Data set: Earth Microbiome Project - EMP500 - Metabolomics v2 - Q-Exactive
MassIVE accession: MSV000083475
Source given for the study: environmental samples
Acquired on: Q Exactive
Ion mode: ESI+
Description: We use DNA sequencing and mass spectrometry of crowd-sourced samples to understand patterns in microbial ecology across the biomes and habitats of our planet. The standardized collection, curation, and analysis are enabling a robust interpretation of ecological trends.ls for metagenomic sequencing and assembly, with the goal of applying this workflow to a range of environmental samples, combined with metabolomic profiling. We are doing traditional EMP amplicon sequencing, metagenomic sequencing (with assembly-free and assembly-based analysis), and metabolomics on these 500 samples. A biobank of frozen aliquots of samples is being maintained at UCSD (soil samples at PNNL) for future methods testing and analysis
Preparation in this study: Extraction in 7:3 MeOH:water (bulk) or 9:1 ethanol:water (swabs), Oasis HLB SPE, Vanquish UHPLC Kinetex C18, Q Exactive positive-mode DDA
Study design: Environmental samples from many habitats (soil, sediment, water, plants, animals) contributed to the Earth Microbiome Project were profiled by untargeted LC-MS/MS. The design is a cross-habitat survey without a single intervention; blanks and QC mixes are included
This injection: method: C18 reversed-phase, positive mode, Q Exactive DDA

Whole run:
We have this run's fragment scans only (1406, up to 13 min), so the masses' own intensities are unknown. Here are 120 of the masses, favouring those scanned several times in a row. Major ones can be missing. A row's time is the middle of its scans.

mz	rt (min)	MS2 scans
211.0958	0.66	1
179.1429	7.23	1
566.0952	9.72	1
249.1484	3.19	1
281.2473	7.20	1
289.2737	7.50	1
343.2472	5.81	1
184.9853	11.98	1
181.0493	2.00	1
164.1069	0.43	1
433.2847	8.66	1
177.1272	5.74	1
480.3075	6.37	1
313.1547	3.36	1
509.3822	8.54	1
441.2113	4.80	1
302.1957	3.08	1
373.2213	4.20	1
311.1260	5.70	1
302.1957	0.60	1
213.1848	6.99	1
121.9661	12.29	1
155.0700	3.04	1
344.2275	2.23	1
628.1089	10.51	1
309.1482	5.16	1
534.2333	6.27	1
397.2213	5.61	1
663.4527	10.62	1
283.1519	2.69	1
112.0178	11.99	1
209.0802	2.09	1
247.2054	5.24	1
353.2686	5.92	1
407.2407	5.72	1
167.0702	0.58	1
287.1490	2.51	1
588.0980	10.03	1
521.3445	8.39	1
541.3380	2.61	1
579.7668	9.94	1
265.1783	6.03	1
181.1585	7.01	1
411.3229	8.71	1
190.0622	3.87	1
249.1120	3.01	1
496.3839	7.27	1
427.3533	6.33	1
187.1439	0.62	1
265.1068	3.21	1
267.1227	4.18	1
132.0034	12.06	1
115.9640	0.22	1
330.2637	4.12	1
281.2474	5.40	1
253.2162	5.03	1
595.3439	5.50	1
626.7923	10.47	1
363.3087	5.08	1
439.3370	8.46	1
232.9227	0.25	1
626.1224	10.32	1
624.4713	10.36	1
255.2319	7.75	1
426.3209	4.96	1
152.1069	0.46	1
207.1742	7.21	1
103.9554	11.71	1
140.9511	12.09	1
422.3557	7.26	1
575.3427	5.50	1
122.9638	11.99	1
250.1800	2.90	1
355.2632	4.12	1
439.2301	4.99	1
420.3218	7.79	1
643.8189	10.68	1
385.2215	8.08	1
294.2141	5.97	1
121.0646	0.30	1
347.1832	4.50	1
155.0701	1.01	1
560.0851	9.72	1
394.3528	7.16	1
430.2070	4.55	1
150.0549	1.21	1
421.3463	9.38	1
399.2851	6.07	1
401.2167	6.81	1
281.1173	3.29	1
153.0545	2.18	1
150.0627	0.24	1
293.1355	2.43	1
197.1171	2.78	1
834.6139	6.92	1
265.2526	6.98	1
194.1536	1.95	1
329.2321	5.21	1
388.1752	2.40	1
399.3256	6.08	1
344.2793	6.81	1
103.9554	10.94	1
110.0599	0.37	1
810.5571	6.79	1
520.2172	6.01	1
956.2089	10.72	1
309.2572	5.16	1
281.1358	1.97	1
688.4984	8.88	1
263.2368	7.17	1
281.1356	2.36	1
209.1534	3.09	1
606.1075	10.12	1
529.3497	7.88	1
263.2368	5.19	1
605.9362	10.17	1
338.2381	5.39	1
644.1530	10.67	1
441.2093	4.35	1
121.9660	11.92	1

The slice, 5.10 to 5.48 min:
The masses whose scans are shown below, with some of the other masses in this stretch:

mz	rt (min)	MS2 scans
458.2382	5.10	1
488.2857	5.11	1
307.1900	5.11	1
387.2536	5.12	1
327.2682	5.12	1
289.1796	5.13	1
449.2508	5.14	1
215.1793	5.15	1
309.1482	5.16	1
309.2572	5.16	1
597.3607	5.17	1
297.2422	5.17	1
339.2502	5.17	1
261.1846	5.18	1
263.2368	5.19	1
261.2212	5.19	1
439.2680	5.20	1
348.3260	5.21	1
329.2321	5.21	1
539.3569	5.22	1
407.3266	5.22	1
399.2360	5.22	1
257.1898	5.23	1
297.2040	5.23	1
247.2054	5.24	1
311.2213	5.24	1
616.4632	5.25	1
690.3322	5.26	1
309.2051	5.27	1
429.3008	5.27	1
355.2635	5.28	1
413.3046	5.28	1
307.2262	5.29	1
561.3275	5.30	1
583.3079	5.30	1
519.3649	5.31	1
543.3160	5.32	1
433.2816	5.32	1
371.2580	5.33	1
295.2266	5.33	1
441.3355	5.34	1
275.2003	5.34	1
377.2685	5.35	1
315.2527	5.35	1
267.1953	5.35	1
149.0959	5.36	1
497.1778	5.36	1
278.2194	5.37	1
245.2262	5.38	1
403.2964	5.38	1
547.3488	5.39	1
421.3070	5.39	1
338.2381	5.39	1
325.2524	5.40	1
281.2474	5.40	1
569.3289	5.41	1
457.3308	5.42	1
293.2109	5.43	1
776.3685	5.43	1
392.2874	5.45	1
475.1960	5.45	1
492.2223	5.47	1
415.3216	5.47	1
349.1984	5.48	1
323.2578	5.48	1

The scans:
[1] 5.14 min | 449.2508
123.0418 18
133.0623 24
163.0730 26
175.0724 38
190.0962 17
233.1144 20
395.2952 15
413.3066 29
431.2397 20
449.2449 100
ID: Precursor loses H2O to 431.2397.

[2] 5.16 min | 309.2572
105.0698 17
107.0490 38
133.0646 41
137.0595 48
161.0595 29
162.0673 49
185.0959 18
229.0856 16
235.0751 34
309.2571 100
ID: Tentative composition C23H33+. A better scan would help confirm this. Some main peaks are unassigned, so the spectrum may be mixed.

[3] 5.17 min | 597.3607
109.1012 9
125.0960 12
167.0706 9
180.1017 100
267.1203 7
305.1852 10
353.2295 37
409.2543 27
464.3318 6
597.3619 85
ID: Tentative composition C30H54NaO10+. A better scan would help confirm this.

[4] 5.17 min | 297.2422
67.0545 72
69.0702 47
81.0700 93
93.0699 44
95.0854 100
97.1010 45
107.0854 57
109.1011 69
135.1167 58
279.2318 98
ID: A weak lead: FA 18:1;O2, C18H34O4, [M+H-H2O]+.
Peaks:
  279.2318: C18H31O2+ (loss of H2O)
  135.1167: C10H15+ (loss of C8H18O3)
  109.1011: C8H13+ (loss of C10H20O3)
  107.0854: C8H11+ (loss of C10H22O3)
  97.1010: C7H13+
  95.0854: C7H11+
  93.0699: C7H9+
  81.0700: C6H9+
  69.0702: C5H9+
  67.0545: C5H7+

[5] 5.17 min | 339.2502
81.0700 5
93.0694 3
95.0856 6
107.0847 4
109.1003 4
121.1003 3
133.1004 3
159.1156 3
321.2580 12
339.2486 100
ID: Tentative composition C18H36NaO4+. This spectrum alone may not be enough to confirm it.
Peaks:
  339.2486: C18H36NaO4+ precursor
  133.1004: C10H13+
  121.1003: C9H13+
  109.1003: C8H13+
  107.0847: C8H11+
  95.0856: C7H11+
  93.0694: C7H9+
  81.0700: C6H9+
Ranked candidates for C18H36O4 [M+Na]+:
  9,10-Dihydroxystearic acid, CCCCCCCCC(O)C(O)CCCCCCCC(=O)O 0.11
  none of these 0.89

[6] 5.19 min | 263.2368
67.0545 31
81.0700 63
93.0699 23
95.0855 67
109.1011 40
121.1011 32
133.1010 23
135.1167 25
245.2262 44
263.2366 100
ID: Ion formula C18H31O+; adduct and structure open. Class: Fatty Acyls.
Peaks:
  263.2366: C18H31O+ precursor
  245.2262: C18H29+ (loss of H2O)
  135.1167: C10H15+ (loss of C8H16O)
  133.1010: C10H13+ (loss of C8H18O)
  121.1011: C9H13+ (loss of C9H18O)
  109.1011: C8H13+ (loss of C10H18O)
  95.0855: C7H11+ (loss of C11H20O)
  93.0699: C7H9+ (loss of C11H22O)
  81.0700: C6H9+ (loss of C12H22O)
  67.0545: C5H7+ (loss of C13H24O)

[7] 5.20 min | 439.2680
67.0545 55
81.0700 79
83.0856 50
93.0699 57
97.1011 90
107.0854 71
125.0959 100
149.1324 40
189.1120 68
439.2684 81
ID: Tentative composition C24H39O7+.
Peaks:
  439.2684: C24H39O7+ precursor
  189.1120: C9H17O4+
  149.1324: C11H17+
  125.0959: C8H13O+
  107.0854: C8H11+
  97.1011: C7H13+
  93.0699: C7H9+
  83.0856: C6H11+
  81.0700: C6H9+
  67.0545: C5H7+

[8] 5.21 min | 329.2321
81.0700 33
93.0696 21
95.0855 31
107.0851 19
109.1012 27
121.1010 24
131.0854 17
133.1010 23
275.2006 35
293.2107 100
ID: Ion formula C18H33O5+; adduct and structure open. Class: Fatty Acyls.
Peaks:
  293.2107: C18H29O3+ (loss of 2 H2O)
  275.2006: C18H27O2+ (loss of 3 H2O)
  133.1010: C10H13+
  131.0854: C10H11+
  121.1010: C9H13+
  109.1012: C8H13+
  107.0851: C8H11+
  95.0855: C7H11+
  93.0696: C7H9+
  81.0700: C6H9+

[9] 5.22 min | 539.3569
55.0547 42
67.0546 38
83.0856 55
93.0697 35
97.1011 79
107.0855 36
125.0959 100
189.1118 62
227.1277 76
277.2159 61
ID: Tentative composition C30H51O8+. A better scan would help confirm this.
Peaks:
  277.2159: C18H29O2+
  227.1277: C12H19O4+
  189.1118: C9H17O4+
  125.0959: C8H13O+
  107.0855: C8H11+
  97.1011: C7H13+
  93.0697: C7H9+
  83.0856: C6H11+
  67.0546: C5H7+
  55.0547: C4H7+

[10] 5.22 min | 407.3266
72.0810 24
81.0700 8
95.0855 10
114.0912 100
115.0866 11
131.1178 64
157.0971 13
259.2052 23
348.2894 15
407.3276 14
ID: C24H43N2O3+; most likely C24H42N2O3 as [M+H]+. No structure assigned.
Peaks:
  407.3276: C24H43N2O3+ precursor
  348.2894: C22H38NO2+ (loss of C2H5NO)
  259.2052: C18H27O+ (loss of C6H16N2O2)
  157.0971: C7H13N2O2+
  131.1178: C6H15N2O+
  115.0866: C5H11N2O+
  114.0912: C6H12NO+
  95.0855: C7H11+
  81.0700: C6H9+
  72.0810: C4H10N+

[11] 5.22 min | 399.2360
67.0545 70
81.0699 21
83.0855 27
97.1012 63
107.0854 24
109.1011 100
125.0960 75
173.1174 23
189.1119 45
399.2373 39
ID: C21H35O7+; most likely C21H34O7 as [M+H]+. No structure assigned. A better scan would help confirm this.
Peaks:
  399.2373: C21H35O7+ precursor
  189.1119: C9H17O4+
  173.1174: C9H17O3+
  125.0960: C8H13O+
  109.1011: C8H13+
  107.0854: C8H11+
  97.1012: C7H13+
  83.0855: C6H11+
  81.0699: C6H9+
  67.0545: C5H7+

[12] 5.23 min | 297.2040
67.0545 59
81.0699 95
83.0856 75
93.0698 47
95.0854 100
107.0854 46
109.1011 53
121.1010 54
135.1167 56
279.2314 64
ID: By mass alone: 135.1167 C10H15+, 121.1010 C9H13+, 109.1011 C8H13+, 107.0854 C8H11+, 95.0854 C7H11+, 93.0698 C7H9+, 83.0856 C6H11+, 81.0699 C6H9+, 67.0545 C5H7+.

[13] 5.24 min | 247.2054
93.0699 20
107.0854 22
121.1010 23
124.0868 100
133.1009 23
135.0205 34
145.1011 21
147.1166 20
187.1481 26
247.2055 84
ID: Ion formula C17H27O+; adduct and structure open.
Peaks:
  247.2055: C17H27O+ precursor
  187.1481: C14H19+ (loss of C3H8O)
  147.1166: C11H15+ (loss of C6H12O)
  145.1011: C11H13+ (loss of C6H14O)
  133.1009: C10H13+ (loss of C7H14O)
  121.1010: C9H13+ (loss of C8H14O)
  107.0854: C8H11+ (loss of C9H16O)
  93.0699: C7H9+ (loss of C10H18O)

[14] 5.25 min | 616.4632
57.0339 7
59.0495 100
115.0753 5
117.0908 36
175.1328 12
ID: Likely PPG (10), CC(O)COC(C)COC(C)COC(C)COC(C)COC(C)COC(C)COC(C)COC(C)COC(C)CO (C30H62O11, [M+NH4]+). Class: Organooxygen compounds.
Peaks:
  175.1328: C9H19O3+
  117.0908: C6H13O2+
  115.0753: C6H11O2+
  59.0495: C3H7O+
  57.0339: C3H5O+
Ranked candidates for C30H62O11 [M+NH4]+:
  PPG (10), CC(O)COC(C)COC(C)COC(C)COC(C)COC(C)COC(C)COC(C)COC(C)COC(C)CO 0.81
  CC(O)COC(C)COC(C)COC(C)COC(C)COCC(C)OCC(C)OCC(C)OCC(C)OCC(C)O 0.06
  none of these 0.13

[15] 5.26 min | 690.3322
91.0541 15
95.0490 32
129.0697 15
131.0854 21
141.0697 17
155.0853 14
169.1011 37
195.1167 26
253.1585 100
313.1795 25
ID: C32H52NO15+; most likely C32H48O15 as [M+NH4]+. No structure assigned.
Peaks:
  313.1795: C20H25O3+
  253.1585: C18H21O+
  195.1167: C15H15+
  169.1011: C13H13+
  155.0853: C12H11+
  141.0697: C11H9+
  131.0854: C10H11+
  129.0697: C10H9+
  95.0490: C6H7O+
  91.0541: C7H7+

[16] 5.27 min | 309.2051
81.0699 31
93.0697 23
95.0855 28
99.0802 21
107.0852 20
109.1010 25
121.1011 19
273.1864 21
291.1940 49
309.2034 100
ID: Precursor loses H2O to 291.1940. By mass alone: 121.1011 C9H13+, 109.1010 C8H13+, 107.0852 C8H11+, 99.0802 C6H11O+, 95.0855 C7H11+, 93.0697 C7H9+, 81.0699 C6H9+.

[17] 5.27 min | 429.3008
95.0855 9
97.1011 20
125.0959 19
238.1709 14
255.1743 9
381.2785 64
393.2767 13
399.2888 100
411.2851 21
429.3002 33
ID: Tentative composition C27H41O4+. A better scan would help confirm this.
Peaks:
  429.3002: C27H41O4+ precursor
  399.2888: C26H39O3+ (loss of CH2O)
  381.2785: C26H37O2+ (loss of CH4O2)
  255.1743: C18H23O+ (loss of C9H18O3)
  238.1709: C18H22+•
  125.0959: C8H13O+
  97.1011: C7H13+
  95.0855: C7H11+

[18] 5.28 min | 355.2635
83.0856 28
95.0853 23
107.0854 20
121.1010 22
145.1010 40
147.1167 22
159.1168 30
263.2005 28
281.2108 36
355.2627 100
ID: Tentative composition C24H35O2+.
Peaks:
  355.2627: C24H35O2+ precursor
  263.2005: C17H27O2+ (loss of C7H8)
  159.1168: C12H15+ (loss of C12H20O2)
  147.1167: C11H15+
  145.1010: C11H13+
  121.1010: C9H13+
  107.0854: C8H11+
  95.0853: C7H11+
  83.0856: C6H11+

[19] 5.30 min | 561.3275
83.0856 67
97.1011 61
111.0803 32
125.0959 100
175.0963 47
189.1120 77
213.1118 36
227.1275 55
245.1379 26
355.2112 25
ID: Tentative composition C28H49O11+.
Peaks:
  355.2112: C19H31O6+
  245.1379: C12H21O5+
  227.1275: C12H19O4+
  213.1118: C11H17O4+
  189.1120: C9H17O4+
  175.0963: C8H15O4+
  125.0959: C8H13O+
  111.0803: C7H11O+
  97.1011: C7H13+
  83.0856: C6H11+

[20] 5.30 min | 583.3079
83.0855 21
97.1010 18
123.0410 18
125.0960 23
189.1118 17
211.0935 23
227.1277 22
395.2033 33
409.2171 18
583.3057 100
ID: Tentative composition C28H48NaO11+.
Peaks:
  583.3057: C28H48NaO11+ precursor
  395.2033: C19H32NaO7+ (loss of C9H16O4)
  227.1277: C12H19O4+
  211.0935: C9H16NaO4+
  189.1118: C9H17O4+
  125.0960: C8H13O+
  123.0410: C5H8NaO2+
  97.1010: C7H13+
  83.0855: C6H11+

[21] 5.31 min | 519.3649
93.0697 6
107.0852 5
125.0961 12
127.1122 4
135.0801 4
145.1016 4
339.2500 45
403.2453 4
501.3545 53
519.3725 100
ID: Tentative formulas, best first: C29H52NaO6+ 0.64. Top candidate: [M+Na]+ of C29H52O6. If C29H52NaO6+: fragment formulas: 501.3545 C29H50NaO5+, 403.2453 C22H36NaO5+, 339.2500 C18H36NaO4+, 145.1016 C11H13+, 135.0801 C9H11O+, 127.1122 C8H15O+, 125.0961 C8H13O+, 107.0852 C8H11+, 93.0697 C7H9+. Precursor loses H2O to 501.3545.

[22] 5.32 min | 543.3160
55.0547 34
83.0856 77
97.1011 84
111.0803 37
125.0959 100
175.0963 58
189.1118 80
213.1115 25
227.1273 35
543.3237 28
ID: Formula only (level 4): ion C28H47O10+; adduct uncertain.
Peaks:
  227.1273: C12H19O4+
  213.1115: C11H17O4+
  189.1118: C9H17O4+
  175.0963: C8H15O4+
  125.0959: C8H13O+
  111.0803: C7H11O+
  97.1011: C7H13+
  83.0856: C6H11+
  55.0547: C4H7+

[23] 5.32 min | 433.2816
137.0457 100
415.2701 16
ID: Tentative composition C23H37N4O4+.
Peaks:
  415.2701: C23H35N4O3+ (loss of H2O)
  137.0457: C5H5N4O+

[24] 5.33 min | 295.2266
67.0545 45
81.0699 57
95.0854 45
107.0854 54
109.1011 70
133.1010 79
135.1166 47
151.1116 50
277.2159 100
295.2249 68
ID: Ion formula C18H31O3+; adduct and structure open.
Peaks:
  295.2249: C18H31O3+ precursor
  277.2159: C18H29O2+ (loss of H2O)
  151.1116: C10H15O+ (loss of C8H16O2)
  135.1166: C10H15+ (loss of C8H16O3)
  133.1010: C10H13+ (loss of C8H18O3)
  109.1011: C8H13+ (loss of C10H18O3)
  107.0854: C8H11+ (loss of C10H20O3)
  95.0854: C7H11+
  81.0699: C6H9+
  67.0545: C5H7+

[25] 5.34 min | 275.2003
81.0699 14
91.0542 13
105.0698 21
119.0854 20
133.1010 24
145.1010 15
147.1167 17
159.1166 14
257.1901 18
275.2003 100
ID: Ion formula C18H27O2+; adduct and structure open. Class: Fatty Acyls.
Peaks:
  275.2003: C18H27O2+ precursor
  257.1901: C18H25O+ (loss of H2O)
  159.1166: C12H15+ (loss of C6H12O2)
  147.1167: C11H15+ (loss of C7H12O2)
  145.1010: C11H13+ (loss of C7H14O2)
  133.1010: C10H13+ (loss of C8H14O2)
  119.0854: C9H11+ (loss of C9H16O2)
  105.0698: C8H9+ (loss of C10H18O2)
  91.0542: C7H7+ (loss of C11H20O2)
  81.0699: C6H9+ (loss of C12H18O2)

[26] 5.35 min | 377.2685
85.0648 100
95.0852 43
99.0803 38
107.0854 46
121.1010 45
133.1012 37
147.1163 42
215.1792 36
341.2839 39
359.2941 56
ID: Ion formula C23H37O4+; adduct and structure open. Another ion of the same compound would help confirm this.
Peaks:
  215.1792: C16H23+ (loss of C7H14O4)
  147.1163: C11H15+
  133.1012: C10H13+
  121.1010: C9H13+
  107.0854: C8H11+
  99.0803: C6H11O+
  95.0852: C7H11+
  85.0648: C5H9O+

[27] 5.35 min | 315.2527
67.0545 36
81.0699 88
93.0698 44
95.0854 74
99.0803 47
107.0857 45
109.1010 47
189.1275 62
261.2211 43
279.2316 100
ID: C18H35O4+; most likely C18H34O4 as [M+H]+. No structure assigned. Class: Fatty Acyls.
Peaks:
  279.2316: C18H31O2+ (loss of 2 H2O)
  261.2211: C18H29O+ (loss of 3 H2O)
  109.1010: C8H13+
  107.0857: C8H11+
  99.0803: C6H11O+
  95.0854: C7H11+
  93.0698: C7H9+
  81.0699: C6H9+
  67.0545: C5H7+

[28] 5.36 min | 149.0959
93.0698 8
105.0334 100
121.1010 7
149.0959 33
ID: Ion formula C10H13O+; adduct and structure open.
Peaks:
  149.0959: C10H13O+ precursor
  121.1010: C9H13+ (loss of CO)
  105.0334: C7H5O+ (loss of C3H8)
  93.0698: C7H9+ (loss of C3H4O)

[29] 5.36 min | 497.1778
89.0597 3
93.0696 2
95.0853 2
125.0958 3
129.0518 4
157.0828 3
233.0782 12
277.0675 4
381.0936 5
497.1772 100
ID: Tentative composition C25H30NaO9+.
Peaks:
  497.1772: C25H30NaO9+ precursor
  381.0936: C19H18NaO7+ (loss of C6H12O2)
  277.0675: C12H14NaO6+
  233.0782: C11H14NaO4+
  157.0828: C6H14NaO3+
  129.0518: C4H10NaO3+
  125.0958: C8H13O+
  95.0853: C7H11+
  93.0696: C7H9+
  89.0597: C4H9O2+

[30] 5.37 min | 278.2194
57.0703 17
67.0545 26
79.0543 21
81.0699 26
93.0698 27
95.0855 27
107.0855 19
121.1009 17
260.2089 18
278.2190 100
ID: Ion formula C18H29O2+; adduct and structure open. What was isolated is the M+1 isotope of that ion.

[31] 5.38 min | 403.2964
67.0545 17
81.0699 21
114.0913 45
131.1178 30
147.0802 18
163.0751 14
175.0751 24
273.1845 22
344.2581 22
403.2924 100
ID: Tentative formulas, best first: C24H39N2O3+ 0.18. By mass alone: 131.1178 C6H15N2O+, 114.0913 C6H12NO+, 81.0699 C6H9+, 67.0545 C5H7+.

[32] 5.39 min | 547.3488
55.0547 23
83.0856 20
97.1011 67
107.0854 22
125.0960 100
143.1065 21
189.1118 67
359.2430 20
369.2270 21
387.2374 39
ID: C28H51O10+; most likely C28H50O10 as [M+H]+. No structure assigned.
Peaks:
  387.2374: C20H35O7+ (loss of C8H16O3)
  369.2270: C20H33O6+ (loss of C8H18O4)
  359.2430: C19H35O6+ (loss of C9H16O4)
  189.1118: C9H17O4+
  143.1065: C8H15O2+
  125.0960: C8H13O+
  107.0854: C8H11+
  97.1011: C7H13+
  83.0856: C6H11+
  55.0547: C4H7+

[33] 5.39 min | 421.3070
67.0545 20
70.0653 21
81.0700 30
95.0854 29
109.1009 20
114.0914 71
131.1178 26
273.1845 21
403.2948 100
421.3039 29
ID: Tentative composition C24H41N2O4+.
Peaks:
  421.3039: C24H41N2O4+ precursor
  403.2948: C24H39N2O3+ (loss of H2O)
  273.1845: C18H25O2+ (loss of C6H16N2O2)
  131.1178: C6H15N2O+
  114.0914: C6H12NO+
  109.1009: C8H13+
  95.0854: C7H11+
  81.0700: C6H9+
  70.0653: C4H8N+
  67.0545: C5H7+

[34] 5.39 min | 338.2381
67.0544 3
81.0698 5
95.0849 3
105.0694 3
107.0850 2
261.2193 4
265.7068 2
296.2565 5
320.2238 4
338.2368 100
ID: Tentative composition C18H34NaO4+. What was isolated is the M+1 isotope of that ion.

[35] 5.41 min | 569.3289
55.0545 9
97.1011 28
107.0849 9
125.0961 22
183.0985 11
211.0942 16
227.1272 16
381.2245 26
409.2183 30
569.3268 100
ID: Comes out with scan 32, and together they fit one molecule, C28H50O10, as [M+H]+ there and [M+Na]+ here. So this ion is probably C28H50NaO10+.
Peaks:
  569.3268: C28H50NaO10+ precursor
  409.2183: C20H34NaO7+ (loss of C8H16O3)
  381.2245: C19H34NaO6+ (loss of C9H16O4)
  227.1272: C12H19O4+
  211.0942: C9H16NaO4+
  183.0985: C8H16NaO3+
  125.0961: C8H13O+
  107.0849: C8H11+
  97.1011: C7H13+
  55.0545: C4H7+

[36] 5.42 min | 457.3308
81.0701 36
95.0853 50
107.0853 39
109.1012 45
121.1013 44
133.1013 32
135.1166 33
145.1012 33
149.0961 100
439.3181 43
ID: By mass alone: 149.0961 C10H13O+, 145.1012 C11H13+, 135.1166 C10H15+, 133.1013 C10H13+, 121.1013 C9H13+, 109.1012 C8H13+, 107.0853 C8H11+, 95.0853 C7H11+, 81.0701 C6H9+.

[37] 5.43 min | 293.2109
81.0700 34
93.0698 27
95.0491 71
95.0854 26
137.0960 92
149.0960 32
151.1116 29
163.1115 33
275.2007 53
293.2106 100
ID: Ion formula C18H29O3+; adduct and structure open. Class: Fatty Acyls.
Peaks:
  293.2106: C18H29O3+ precursor
  275.2007: C18H27O2+ (loss of H2O)
  163.1115: C11H15O+ (loss of C7H14O2)
  151.1116: C10H15O+ (loss of C8H14O2)
  149.0960: C10H13O+ (loss of C8H16O2)
  137.0960: C9H13O+ (loss of C9H16O2)
  95.0854: C7H11+ (loss of C11H18O3)
  95.0491: C6H7O+ (loss of C12H22O2)
  93.0698: C7H9+
  81.0700: C6H9+

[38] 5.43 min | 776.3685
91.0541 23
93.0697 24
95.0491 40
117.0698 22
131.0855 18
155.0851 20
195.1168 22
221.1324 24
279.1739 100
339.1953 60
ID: C36H58NO17+; most likely C36H54O17 as [M+NH4]+. No structure assigned.
Peaks:
  339.1953: C22H27O3+
  279.1739: C20H23O+
  221.1324: C17H17+
  195.1168: C15H15+
  155.0851: C12H11+
  131.0855: C10H11+
  117.0698: C9H9+
  95.0491: C6H7O+
  93.0697: C7H9+
  91.0541: C7H7+

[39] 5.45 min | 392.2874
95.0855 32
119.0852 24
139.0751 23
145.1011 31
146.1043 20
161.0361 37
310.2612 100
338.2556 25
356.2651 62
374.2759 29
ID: Precursor loses H2O to 374.2759, 2 H2O to 356.2651, 3 H2O to 338.2556. By mass alone: 145.1011 C11H13+, 119.0852 C9H11+, 95.0855 C7H11+.

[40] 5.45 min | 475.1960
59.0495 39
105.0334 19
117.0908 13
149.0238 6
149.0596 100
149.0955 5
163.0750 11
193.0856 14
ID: C25H31O9+; most likely C25H30O9 as [M+H]+. No structure assigned. A better scan would help confirm this.
Peaks:
  193.0856: C11H13O3+
  163.0750: C10H11O2+
  149.0955: C10H13O+
  149.0596: C9H9O2+
  149.0238: C8H5O3+
  117.0908: C6H13O2+
  105.0334: C7H5O+
  59.0495: C3H7O+
Ranked candidates for C25H30O9 [M+H]+:
  O=C(OCCOCCOCCOCCOCCOC(=O)c1ccccc1)C(=O)c1ccccc1 0.12
  none of these 0.88

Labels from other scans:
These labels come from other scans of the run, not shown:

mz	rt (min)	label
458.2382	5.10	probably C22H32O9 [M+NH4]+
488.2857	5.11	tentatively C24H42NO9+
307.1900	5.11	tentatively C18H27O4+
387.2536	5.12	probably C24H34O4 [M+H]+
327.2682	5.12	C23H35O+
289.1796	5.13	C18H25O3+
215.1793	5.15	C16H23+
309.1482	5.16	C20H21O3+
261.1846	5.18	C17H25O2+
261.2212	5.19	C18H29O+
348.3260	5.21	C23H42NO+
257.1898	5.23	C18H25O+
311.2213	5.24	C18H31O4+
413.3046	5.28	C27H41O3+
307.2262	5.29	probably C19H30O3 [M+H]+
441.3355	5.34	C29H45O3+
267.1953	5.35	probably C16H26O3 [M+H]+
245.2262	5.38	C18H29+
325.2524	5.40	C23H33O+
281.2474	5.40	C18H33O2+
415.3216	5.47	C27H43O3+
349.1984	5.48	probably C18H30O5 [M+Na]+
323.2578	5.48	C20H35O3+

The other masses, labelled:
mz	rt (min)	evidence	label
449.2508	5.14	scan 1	not assigned
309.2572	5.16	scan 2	tentatively C23H33+ (the spectrum may be mixed)
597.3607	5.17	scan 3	tentatively C30H54NaO10+
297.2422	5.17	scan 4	tentatively FA 18:1;O2, C18H34O4 [M+H-H2O]+
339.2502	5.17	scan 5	tentatively C18H36NaO4+
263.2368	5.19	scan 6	C18H31O+
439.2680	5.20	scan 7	tentatively C24H39O7+
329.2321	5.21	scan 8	C18H33O5+
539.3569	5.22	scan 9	tentatively C30H51O8+
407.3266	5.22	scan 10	probably C24H42N2O3 [M+H]+
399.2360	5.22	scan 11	probably C21H34O7 [M+H]+
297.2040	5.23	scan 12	not assigned
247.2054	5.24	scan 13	C17H27O+
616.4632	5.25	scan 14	likely PPG (10), C30H62O11 [M+NH4]+, usually a lab contaminant
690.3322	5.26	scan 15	probably C32H48O15 [M+NH4]+
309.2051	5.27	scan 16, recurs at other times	not assigned (perhaps background, or a peak's tail)
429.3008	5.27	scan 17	tentatively C27H41O4+
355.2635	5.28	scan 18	tentatively C24H35O2+
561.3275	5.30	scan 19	tentatively C28H49O11+
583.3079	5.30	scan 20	tentatively C28H48NaO11+
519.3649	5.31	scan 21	not assigned
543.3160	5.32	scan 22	C28H47O10+
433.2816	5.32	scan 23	tentatively C23H37N4O4+
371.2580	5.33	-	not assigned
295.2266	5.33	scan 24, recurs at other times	C18H31O3+ (perhaps background, or a peak's tail)
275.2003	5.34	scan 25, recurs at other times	C18H27O2+ (perhaps background, or a peak's tail)
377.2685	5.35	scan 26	probably C23H37O4+
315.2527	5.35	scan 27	probably C18H34O4 [M+H]+
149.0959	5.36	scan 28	C10H13O+
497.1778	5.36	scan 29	tentatively C25H30NaO9+
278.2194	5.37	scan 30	perhaps an isotope peak of C18H29O2+
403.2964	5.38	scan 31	not assigned
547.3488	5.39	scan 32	probably C28H50O10 [M+H]+
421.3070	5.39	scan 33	tentatively C24H41N2O4+
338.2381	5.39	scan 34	perhaps an isotope peak of C18H34NaO4+
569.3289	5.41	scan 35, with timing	probably [M+Na]+ of the molecule that gives 547.3488 (C28H50O10)
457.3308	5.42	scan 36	not assigned
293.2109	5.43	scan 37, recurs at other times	C18H29O3+ (perhaps background, or a peak's tail)
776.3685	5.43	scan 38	probably C36H54O17 [M+NH4]+
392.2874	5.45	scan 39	not assigned
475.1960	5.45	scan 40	probably C25H30O9 [M+H]+
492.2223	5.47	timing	probably [M+NH4]+ of the molecule that gives 475.1960 (C25H30O9)

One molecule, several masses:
- At 5.39 min, 2 masses probably come from one molecule, C28H50O10: 547.3488 [M+H]+ and 569.3289 [M+Na]+.
- At 5.45 min, 2 masses probably come from one molecule, C25H30O9: 475.1960 [M+H]+ and 492.2223 [M+NH4]+.